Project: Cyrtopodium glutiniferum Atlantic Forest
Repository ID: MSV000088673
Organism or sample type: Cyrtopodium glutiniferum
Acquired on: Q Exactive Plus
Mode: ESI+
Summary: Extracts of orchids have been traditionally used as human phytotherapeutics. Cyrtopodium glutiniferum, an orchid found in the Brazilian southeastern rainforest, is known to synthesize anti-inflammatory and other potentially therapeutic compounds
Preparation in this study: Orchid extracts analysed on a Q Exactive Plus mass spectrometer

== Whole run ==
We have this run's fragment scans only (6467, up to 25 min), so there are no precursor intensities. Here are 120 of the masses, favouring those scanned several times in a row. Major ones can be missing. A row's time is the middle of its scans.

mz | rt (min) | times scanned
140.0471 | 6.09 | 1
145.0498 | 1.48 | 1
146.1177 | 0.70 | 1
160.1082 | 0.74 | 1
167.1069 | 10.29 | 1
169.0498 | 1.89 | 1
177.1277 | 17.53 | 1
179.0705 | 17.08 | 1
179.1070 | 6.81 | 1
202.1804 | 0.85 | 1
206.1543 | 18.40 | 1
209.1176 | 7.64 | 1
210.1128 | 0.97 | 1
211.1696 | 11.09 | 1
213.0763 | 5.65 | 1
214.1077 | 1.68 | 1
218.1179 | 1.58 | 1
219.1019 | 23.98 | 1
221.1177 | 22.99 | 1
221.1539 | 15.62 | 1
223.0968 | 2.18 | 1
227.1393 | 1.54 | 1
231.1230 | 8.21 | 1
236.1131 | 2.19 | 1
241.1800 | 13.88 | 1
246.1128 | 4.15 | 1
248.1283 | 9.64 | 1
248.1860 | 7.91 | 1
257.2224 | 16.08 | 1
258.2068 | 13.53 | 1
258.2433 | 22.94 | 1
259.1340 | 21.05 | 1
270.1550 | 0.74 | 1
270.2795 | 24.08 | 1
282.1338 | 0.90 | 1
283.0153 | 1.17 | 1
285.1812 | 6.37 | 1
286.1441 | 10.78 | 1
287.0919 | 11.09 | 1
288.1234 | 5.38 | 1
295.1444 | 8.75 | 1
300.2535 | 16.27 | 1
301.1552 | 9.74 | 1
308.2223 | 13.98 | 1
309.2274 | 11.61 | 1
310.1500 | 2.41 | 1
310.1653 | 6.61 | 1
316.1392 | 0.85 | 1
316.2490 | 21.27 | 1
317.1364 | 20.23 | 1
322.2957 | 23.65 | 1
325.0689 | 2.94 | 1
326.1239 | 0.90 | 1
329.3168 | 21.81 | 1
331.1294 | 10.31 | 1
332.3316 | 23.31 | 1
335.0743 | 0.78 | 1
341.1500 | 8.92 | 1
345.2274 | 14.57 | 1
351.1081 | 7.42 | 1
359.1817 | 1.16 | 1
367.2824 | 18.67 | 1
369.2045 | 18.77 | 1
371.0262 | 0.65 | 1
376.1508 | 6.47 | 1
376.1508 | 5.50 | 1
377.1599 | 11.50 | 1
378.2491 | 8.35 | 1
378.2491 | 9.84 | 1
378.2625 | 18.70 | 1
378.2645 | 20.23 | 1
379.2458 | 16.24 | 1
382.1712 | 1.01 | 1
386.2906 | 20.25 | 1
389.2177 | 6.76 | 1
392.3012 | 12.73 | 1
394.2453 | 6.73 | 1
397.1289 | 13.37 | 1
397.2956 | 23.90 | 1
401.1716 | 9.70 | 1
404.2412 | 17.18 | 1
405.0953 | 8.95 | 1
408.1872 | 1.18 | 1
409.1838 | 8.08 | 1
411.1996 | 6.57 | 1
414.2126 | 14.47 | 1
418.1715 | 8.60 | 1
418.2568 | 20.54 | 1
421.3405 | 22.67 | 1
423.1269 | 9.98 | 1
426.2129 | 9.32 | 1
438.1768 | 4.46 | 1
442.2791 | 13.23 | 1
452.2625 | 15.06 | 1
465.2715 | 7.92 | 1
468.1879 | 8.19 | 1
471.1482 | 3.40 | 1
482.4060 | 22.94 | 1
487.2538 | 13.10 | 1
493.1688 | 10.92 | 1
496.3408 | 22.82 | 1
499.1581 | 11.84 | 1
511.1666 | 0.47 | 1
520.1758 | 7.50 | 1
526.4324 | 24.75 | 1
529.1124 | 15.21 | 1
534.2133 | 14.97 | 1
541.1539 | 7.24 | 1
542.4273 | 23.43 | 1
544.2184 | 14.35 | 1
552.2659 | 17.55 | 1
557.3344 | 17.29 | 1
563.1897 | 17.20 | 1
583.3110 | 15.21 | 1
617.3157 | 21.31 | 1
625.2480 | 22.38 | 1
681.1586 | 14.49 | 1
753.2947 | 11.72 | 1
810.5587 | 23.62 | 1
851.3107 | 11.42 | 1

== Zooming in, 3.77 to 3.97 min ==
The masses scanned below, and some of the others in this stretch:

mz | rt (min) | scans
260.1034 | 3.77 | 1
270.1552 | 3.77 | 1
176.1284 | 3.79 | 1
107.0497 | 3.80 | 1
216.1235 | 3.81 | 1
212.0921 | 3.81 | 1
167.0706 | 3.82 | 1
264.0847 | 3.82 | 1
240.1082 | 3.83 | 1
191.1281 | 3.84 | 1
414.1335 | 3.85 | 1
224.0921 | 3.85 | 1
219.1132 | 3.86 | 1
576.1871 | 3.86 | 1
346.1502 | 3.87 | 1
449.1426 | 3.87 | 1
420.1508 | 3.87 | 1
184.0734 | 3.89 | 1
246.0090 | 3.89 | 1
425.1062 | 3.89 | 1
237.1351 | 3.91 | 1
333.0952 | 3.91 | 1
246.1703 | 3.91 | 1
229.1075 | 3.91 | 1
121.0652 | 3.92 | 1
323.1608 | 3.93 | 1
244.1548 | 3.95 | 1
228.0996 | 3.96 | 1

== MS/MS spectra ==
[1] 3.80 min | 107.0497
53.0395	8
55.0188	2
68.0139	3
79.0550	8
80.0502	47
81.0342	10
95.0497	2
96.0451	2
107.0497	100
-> Ion formula C7H7O+; adduct and structure open.

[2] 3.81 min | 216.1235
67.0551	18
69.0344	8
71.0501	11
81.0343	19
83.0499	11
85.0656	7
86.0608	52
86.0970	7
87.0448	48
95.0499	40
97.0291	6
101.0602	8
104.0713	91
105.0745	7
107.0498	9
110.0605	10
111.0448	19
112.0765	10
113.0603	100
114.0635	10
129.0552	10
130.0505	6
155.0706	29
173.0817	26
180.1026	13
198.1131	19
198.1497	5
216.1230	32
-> Ion formula C10H18NO4+; adduct and structure open. Confidence 1.00. Likely class: Carboxylic acids and derivatives.
Peak formulas, by exact mass:
- 216.1230: C10H18NO4+ (precursor)
- 198.1131: C10H16NO3+
- 180.1026: C10H14NO2+
- 173.0817: C8H13O4+
- 155.0706: C8H11O3+
- 130.0505: C5H8NO3+
- 129.0552: C6H9O3+
- 113.0603: C6H9O2+
- 112.0765: C6H10NO+
- 111.0448: C6H7O2+
- 110.0605: C6H8NO+
- 107.0498: C7H7O+
- 104.0713: C4H10NO2+
- 101.0602: C5H9O2+
- 97.0291: C5H5O2+
- 95.0499: C6H7O+
- 87.0448: C4H7O2+
- 86.0970: C5H12N+
- 86.0608: C4H8NO+
- 85.0656: C5H9O+
- 83.0499: C5H7O+
- 81.0343: C5H5O+
- 71.0501: C4H7O+
- 69.0344: C4H5O+
- 67.0551: C5H7+

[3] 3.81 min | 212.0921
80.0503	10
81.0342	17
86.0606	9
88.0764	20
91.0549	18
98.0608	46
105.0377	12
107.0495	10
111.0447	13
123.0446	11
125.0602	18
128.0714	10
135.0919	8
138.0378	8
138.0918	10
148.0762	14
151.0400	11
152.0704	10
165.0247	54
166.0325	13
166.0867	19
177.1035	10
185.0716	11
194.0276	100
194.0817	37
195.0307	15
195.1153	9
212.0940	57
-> Best ion formula, uncertain: C10H14NO4+. Confidence 0.80.
Peak formulas, by exact mass:
- 212.0940: C10H14NO4+ (precursor)
- 194.0817: C10H12NO3+
- 166.0867: C9H12NO2+
- 152.0704: C8H10NO2+
- 151.0400: C8H7O3+
- 148.0762: C9H10NO+
- 138.0918: C8H12NO+
- 128.0714: C6H10NO2+
- 125.0602: C7H9O2+
- 123.0446: C7H7O2+
- 111.0447: C6H7O2+
- 107.0495: C7H7O+
- 98.0608: C5H8NO+
- 91.0549: C7H7+
- 88.0764: C4H10NO+
- 86.0606: C4H8NO+
- 81.0342: C5H5O+
- 80.0503: C5H6N+

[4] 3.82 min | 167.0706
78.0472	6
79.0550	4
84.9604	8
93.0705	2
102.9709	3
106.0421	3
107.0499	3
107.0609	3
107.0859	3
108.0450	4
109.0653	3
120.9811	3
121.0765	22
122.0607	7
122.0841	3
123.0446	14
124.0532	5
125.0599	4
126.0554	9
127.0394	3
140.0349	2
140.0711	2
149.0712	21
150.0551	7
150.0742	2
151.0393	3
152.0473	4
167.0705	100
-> Best ion formula, uncertain: C9H11O3+.

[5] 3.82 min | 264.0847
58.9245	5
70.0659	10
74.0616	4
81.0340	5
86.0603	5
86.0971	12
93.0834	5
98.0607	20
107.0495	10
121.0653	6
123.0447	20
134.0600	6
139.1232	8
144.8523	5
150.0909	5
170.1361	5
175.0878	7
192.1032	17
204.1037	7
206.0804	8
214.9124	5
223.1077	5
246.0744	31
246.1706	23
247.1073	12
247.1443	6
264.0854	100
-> Ion formula C11H15NNaO5+; adduct and structure open. Another ion of the same compound would help confirm this. Confidence 0.94.
Peak formulas, by exact mass:
- 264.0854: C11H15NNaO5+ (precursor)
- 246.0744: C11H13NNaO4+
- 206.0804: C9H13NNaO3+
- 134.0600: C8H8NO+
- 123.0447: C7H7O2+
- 121.0653: C8H9O+
- 107.0495: C7H7O+
- 98.0607: C5H8NO+
- 86.0971: C5H12N+
- 86.0603: C4H8NO+
- 81.0340: C5H5O+
- 70.0659: C4H8N+

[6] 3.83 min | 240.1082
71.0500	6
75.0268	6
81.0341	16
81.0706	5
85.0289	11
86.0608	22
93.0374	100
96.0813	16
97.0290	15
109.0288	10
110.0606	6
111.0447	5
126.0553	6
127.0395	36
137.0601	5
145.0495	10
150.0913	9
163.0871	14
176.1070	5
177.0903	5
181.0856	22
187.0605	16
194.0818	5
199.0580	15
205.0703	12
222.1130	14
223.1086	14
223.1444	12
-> Low-mass fragments fit 86.0608 C4H8NO+.

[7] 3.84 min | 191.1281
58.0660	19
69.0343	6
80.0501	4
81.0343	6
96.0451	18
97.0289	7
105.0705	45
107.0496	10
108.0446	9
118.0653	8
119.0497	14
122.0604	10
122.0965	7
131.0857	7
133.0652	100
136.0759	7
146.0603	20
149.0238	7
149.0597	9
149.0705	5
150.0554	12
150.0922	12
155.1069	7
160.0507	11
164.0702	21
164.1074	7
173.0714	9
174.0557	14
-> Best ion formula, uncertain: C9H19O4+. Another ion of the same compound would help confirm this. Some main peaks are unassigned, so the spectrum may be mixed.

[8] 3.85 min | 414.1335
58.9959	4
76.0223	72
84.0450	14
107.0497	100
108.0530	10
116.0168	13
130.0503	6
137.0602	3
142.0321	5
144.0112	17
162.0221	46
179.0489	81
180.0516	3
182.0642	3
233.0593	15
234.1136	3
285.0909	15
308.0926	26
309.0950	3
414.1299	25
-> Tentatively S-(4-Hydroxybenzyl)glutathione, NC(CCC(=O)NC(CSCc1ccc(O)cc1)C(=O)NCC(=O)O)C(=O)O or a related isomer (C17H23N3O7S, [M+H]+). Confidence 0.65.
Peak formulas, by exact mass:
- 308.0926: C10H18N3O6S+
- 285.0909: C12H17N2O4S+
- 179.0489: C5H11N2O3S+
- 162.0221: C5H8NO3S+
- 144.0112: C5H6NO2S+
- 142.0321: C6H8NOS+
- 130.0503: C5H8NO3+
- 116.0168: C4H6NOS+
- 107.0497: C7H7O+
- 84.0450: C4H6NO+
- 76.0223: C2H6NS+
Structure candidates for C17H23N3O7S [M+H]+, most likely first:
- 8% S-(4-Hydroxybenzyl)glutathione, NC(CCC(=O)NC(CSCc1ccc(O)cc1)C(=O)NCC(=O)O)C(=O)O
- 3% NC(CCC(=O)NC(CSCc1ccccc1O)C(=O)NCC(=O)O)C(=O)O
- 89% none of these

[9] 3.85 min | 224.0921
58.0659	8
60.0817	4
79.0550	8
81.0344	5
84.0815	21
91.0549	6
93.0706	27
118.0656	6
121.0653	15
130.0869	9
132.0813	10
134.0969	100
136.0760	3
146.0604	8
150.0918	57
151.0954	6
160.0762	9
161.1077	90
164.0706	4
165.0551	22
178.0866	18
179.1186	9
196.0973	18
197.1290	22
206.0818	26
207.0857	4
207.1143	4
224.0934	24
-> Ion formula C11H14NO4+; adduct and structure open. Confidence 1.00.
Peak formulas, by exact mass:
- 224.0934: C11H14NO4+ (precursor)
- 206.0818: C11H12NO3+
- 196.0973: C10H14NO3+
- 178.0866: C10H12NO2+
- 165.0551: C9H9O3+
- 160.0762: C10H10NO+
- 150.0918: C9H12NO+
- 146.0604: C9H8NO+
- 134.0969: C9H12N+
- 132.0813: C9H10N+
- 121.0653: C8H9O+
- 118.0656: C8H8N+
- 93.0706: C7H9+
- 91.0549: C7H7+
- 84.0815: C5H10N+
- 81.0344: C5H5O+
- 79.0550: C6H7+
- 60.0817: C3H10N+
- 58.0659: C3H8N+

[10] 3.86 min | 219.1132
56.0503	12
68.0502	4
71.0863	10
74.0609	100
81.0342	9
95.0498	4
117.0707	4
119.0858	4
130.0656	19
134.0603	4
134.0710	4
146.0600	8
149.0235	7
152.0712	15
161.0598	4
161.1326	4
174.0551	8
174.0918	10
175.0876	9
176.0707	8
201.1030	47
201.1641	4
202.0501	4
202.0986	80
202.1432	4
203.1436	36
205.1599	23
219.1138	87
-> C12H15N2O2+; most likely C12H14N2O2 as [M+H]+. No structure assigned. A better scan would help confirm this. Confidence 0.76.
Peak formulas, by exact mass:
- 219.1138: C12H15N2O2+ (precursor)
- 201.1030: C12H13N2O+
- 176.0707: C10H10NO2+
- 175.0876: C10H11N2O+
- 174.0918: C11H12NO+
- 174.0551: C10H8NO2+
- 161.0598: C10H9O2+
- 152.0712: C8H10NO2+
- 146.0600: C9H8NO+
- 134.0603: C8H8NO+
- 130.0656: C9H8N+
- 119.0858: C9H11+
- 117.0707: C9H9+
- 95.0498: C6H7O+
- 81.0342: C5H5O+
- 74.0609: C3H8NO+
- 71.0863: C5H11+
- 68.0502: C4H6N+
- 56.0503: C3H6N+

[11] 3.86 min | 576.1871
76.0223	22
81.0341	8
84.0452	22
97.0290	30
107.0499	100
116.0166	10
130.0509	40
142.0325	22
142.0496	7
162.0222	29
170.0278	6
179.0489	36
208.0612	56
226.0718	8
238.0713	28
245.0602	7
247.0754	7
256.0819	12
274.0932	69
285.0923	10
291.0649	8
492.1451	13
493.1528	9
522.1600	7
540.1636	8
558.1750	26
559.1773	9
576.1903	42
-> C23H34N3O12S+; most likely C23H33N3O12S as [M+H]+. No structure assigned. Confidence 0.97. Likely class: Carboxylic acids and derivatives.
Peak formulas, by exact mass:
- 576.1903: C23H34N3O12S+ (precursor)
- 492.1451: C22H26N3O8S+
- 274.0932: C11H16NO7+
- 256.0819: C11H14NO6+
- 247.0754: C9H15N2O4S+
- 238.0713: C11H12NO5+
- 226.0718: C10H12NO5+
- 208.0612: C10H10NO4+
- 179.0489: C5H11N2O3S+
- 170.0278: C7H8NO2S+
- 162.0222: C5H8NO3S+
- 142.0496: C6H8NO3+
- 142.0325: C6H8NOS+
- 130.0509: C5H8NO3+
- 116.0166: C4H6NOS+
- 107.0499: C7H7O+
- 97.0290: C5H5O2+
- 84.0452: C4H6NO+
- 81.0341: C5H5O+
- 76.0223: C2H6NS+

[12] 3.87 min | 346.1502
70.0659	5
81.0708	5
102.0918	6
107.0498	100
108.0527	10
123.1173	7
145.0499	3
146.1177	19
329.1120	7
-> C15H24NO8+; most likely C15H20O8 as [M+NH4]+. No structure assigned. Confidence 0.96.
Peak formulas, by exact mass:
- 123.1173: C9H15+
- 107.0498: C7H7O+
- 81.0708: C6H9+

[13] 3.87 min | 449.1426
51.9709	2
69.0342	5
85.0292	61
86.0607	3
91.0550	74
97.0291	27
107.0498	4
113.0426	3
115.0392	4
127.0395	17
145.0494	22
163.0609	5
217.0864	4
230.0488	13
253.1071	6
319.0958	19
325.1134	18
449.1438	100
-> Low-mass fragments fit 163.0609 C6H11O5+, 127.0395 C6H7O3+, 115.0392 C5H7O3+, 97.0291 C5H5O2+, 91.0550 C7H7+, 85.0292 C4H5O2+, 69.0342 C4H5O+.

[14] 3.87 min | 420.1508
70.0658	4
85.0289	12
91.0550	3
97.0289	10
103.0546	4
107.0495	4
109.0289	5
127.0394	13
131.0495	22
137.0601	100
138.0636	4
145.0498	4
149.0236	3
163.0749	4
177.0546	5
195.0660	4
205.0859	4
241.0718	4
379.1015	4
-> C17H26NO11+; most likely C17H22O11 as [M+NH4]+. No structure assigned. Confidence 0.92.
Peak formulas, by exact mass:
- 241.0718: C11H13O6+
- 177.0546: C10H9O3+
- 145.0498: C6H9O4+
- 137.0601: C8H9O2+
- 131.0495: C9H7O+
- 127.0394: C6H7O3+
- 109.0289: C6H5O2+
- 103.0546: C8H7+
- 97.0289: C5H5O2+
- 85.0289: C4H5O2+

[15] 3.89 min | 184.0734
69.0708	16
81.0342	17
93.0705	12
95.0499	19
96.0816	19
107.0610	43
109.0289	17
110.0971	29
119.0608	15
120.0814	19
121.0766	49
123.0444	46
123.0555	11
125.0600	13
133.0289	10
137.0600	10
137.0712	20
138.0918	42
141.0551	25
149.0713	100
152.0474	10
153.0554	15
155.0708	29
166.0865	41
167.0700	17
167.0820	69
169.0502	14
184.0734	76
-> Losses from the precursor: CH4O to 152.0474. Low-mass fragments fit 169.0502 C8H9O4+, 155.0708 C8H11O3+, 153.0554 C8H9O3+, 141.0551 C7H9O3+, 137.0712 C7H9N2O+, 125.0600 C7H9O2+, 123.0555 C6H7N2O+, 123.0444 C7H7O2+, 121.0766 C7H9N2+, 120.0814 C8H10N+, 119.0608 C7H7N2+, 109.0289 C6H5O2+, 107.0610 C6H7N2+, 96.0816 C6H10N+, 95.0499 C6H7O+, 93.0705 C7H9+, 81.0342 C5H5O+.

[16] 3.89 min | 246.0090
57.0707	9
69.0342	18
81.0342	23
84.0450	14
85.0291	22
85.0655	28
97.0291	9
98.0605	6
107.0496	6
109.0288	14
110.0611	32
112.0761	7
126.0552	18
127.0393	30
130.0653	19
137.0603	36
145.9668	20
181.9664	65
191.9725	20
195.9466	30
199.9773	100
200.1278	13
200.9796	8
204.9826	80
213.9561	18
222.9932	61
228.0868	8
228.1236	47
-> Low-mass fragments fit 127.0393 C6H7O3+, 126.0552 C6H8NO2+, 109.0288 C6H5O2+, 107.0496 C7H7O+, 97.0291 C5H5O2+, 85.0291 C4H5O2+, 84.0450 C4H6NO+, 81.0342 C5H5O+, 69.0342 C4H5O+.

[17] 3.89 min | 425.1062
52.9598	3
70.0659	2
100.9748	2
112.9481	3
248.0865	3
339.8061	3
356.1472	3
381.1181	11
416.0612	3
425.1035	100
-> Comes out with scan 14, and together they fit one molecule, C17H22O11, as [M+NH4]+ there and [M+Na]+ here. Without that clue: Losses from the precursor: CO2 to 381.1181. Low-mass fragments fit 70.0659 C4H8N+.

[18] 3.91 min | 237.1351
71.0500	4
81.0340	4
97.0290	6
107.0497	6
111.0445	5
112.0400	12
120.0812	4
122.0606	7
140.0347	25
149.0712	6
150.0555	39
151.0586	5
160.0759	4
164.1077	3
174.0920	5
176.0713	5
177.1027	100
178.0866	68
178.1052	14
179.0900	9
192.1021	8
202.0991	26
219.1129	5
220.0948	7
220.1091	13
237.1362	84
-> Ion formula C11H17N4O2+; adduct and structure open. Confidence 0.98.
Peak formulas, by exact mass:
- 237.1362: C11H17N4O2+ (precursor)
- 220.1091: C11H14N3O2+
- 202.0991: C11H12N3O+
- 178.0866: C10H12NO2+
- 177.1027: C10H13N2O+
- 176.0713: C10H10NO2+
- 160.0759: C10H10NO+
- 150.0555: C8H8NO2+
- 149.0712: C8H9N2O+
- 122.0606: C7H8NO+
- 120.0812: C8H10N+
- 112.0400: C5H6NO2+
- 111.0445: C6H7O2+
- 107.0497: C7H7O+
- 97.0290: C5H5O2+

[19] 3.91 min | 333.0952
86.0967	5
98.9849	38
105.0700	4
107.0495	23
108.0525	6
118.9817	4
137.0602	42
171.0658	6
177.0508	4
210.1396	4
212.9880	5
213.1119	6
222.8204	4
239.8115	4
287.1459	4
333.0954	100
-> Low-mass fragments fit 171.0658 C8H11O4+, 107.0495 C7H7O+, 105.0700 C8H9+, 86.0967 C5H12N+.

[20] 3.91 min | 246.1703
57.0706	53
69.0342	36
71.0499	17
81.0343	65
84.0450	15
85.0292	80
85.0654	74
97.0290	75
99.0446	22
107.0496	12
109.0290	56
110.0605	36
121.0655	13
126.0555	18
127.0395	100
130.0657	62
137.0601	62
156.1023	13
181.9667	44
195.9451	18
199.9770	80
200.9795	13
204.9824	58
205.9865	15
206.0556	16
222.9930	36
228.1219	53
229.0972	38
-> Best ion formula, uncertain: C12H24NO4+. Confidence 0.79.
Peak formulas, by exact mass:
- 156.1023: C8H14NO2+
- 127.0395: C6H7O3+
- 121.0655: C8H9O+
- 109.0290: C6H5O2+
- 107.0496: C7H7O+
- 99.0446: C5H7O2+
- 97.0290: C5H5O2+
- 85.0654: C5H9O+
- 85.0292: C4H5O2+
- 81.0343: C5H5O+
- 71.0499: C4H7O+
- 69.0342: C4H5O+
- 57.0706: C4H9+

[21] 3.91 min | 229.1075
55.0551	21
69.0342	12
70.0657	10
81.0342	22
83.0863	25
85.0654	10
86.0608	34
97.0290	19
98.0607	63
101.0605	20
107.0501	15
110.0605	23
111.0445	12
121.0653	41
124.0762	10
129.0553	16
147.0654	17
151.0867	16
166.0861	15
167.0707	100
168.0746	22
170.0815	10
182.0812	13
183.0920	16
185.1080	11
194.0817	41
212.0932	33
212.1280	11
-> Low-mass fragments fit 170.0815 C8H12NO3+, 129.0553 C6H9O3+, 124.0762 C7H10NO+, 121.0653 C8H9O+, 111.0445 C6H7O2+, 110.0605 C6H8NO+, 107.0501 C7H7O+, 101.0605 C5H9O2+, 98.0607 C5H8NO+, 97.0290 C5H5O2+, 86.0608 C4H8NO+, 85.0654 C5H9O+, 83.0863 C6H11+, 81.0342 C5H5O+, 70.0657 C4H8N+, 69.0342 C4H5O+.

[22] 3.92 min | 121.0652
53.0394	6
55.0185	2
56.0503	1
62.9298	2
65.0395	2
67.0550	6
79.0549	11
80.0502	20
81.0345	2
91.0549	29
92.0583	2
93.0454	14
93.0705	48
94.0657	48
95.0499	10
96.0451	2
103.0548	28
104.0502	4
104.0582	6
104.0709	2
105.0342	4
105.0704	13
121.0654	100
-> Ion formula C8H9O+; adduct and structure open. Confidence 1.00.
Peak formulas, by exact mass:
- 121.0654: C8H9O+ (precursor)
- 105.0342: C7H5O+
- 103.0548: C8H7+
- 95.0499: C6H7O+
- 93.0705: C7H9+
- 91.0549: C7H7+
- 81.0345: C5H5O+
- 79.0549: C6H7+
- 67.0550: C5H7+
- 53.0394: C4H5+

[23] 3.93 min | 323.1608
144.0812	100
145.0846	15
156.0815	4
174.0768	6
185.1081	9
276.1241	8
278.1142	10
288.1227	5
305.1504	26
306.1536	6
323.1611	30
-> C16H23N2O5+; most likely C16H22N2O5 as [M+H]+. No structure assigned. Confidence 0.96.
Peak formulas, by exact mass:
- 323.1611: C16H23N2O5+ (precursor)
- 305.1504: C16H21N2O4+
- 276.1241: C15H18NO4+
- 185.1081: C12H13N2+
- 174.0768: C7H12NO4+
- 156.0815: C11H10N+
- 144.0812: C10H10N+
Structure candidates for C16H22N2O5 [M+H]+, most likely first:
- 7% OCC1OC(O)C(NCCc2c[nH]c3ccccc23)C(O)C1O (in silico)
- 6% NCCc1cn(C2OC(CO)C(O)C(O)C2O)c2ccccc12
- 3% OCC1OC(NCCc2c[nH]c3ccccc23)C(O)C(O)C1O (in silico)
- 84% none of these

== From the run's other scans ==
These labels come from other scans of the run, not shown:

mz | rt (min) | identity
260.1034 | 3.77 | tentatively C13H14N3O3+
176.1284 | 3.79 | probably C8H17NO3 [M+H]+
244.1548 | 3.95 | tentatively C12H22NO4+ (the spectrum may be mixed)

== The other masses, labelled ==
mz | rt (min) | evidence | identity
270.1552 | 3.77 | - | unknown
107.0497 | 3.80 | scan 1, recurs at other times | probably C7H7O+ (perhaps background, or a peak's tail)
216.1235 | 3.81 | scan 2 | C10H18NO4+
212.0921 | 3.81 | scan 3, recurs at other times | tentatively C10H14NO4+ (perhaps background, or a peak's tail)
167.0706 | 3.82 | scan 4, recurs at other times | tentatively C9H11O3+ (perhaps background, or a peak's tail)
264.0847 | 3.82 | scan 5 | probably C11H15NNaO5+
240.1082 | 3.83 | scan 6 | unknown
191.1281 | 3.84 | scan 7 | tentatively C9H19O4+ (the spectrum may be mixed)
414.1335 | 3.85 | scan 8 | tentatively S-(4-Hydroxybenzyl)glutathione or an isomer, C17H23N3O7S [M+H]+
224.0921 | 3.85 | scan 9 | C11H14NO4+
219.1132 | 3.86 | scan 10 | probably C12H14N2O2 [M+H]+
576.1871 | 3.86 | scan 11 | probably C23H33N3O12S [M+H]+
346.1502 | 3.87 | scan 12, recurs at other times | probably C15H20O8 [M+NH4]+ (perhaps background, or a peak's tail)
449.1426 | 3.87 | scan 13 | unknown
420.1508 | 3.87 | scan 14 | probably C17H22O11 [M+NH4]+
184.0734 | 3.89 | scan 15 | unknown
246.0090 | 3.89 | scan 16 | unknown
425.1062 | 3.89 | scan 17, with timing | probably [M+Na]+ of the molecule that gives 420.1508 (C17H22O11)
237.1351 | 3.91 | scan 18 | C11H17N4O2+
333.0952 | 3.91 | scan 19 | unknown
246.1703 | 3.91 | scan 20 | tentatively C12H24NO4+
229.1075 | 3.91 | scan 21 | unknown
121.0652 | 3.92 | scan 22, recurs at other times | C8H9O+ (perhaps background, or a peak's tail)
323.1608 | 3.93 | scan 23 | probably C16H22N2O5 [M+H]+
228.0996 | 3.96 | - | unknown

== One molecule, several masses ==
- At 3.87 min, 2 masses probably come from one molecule, C17H22O11: 420.1508 [M+NH4]+ and 425.1062 [M+Na]+.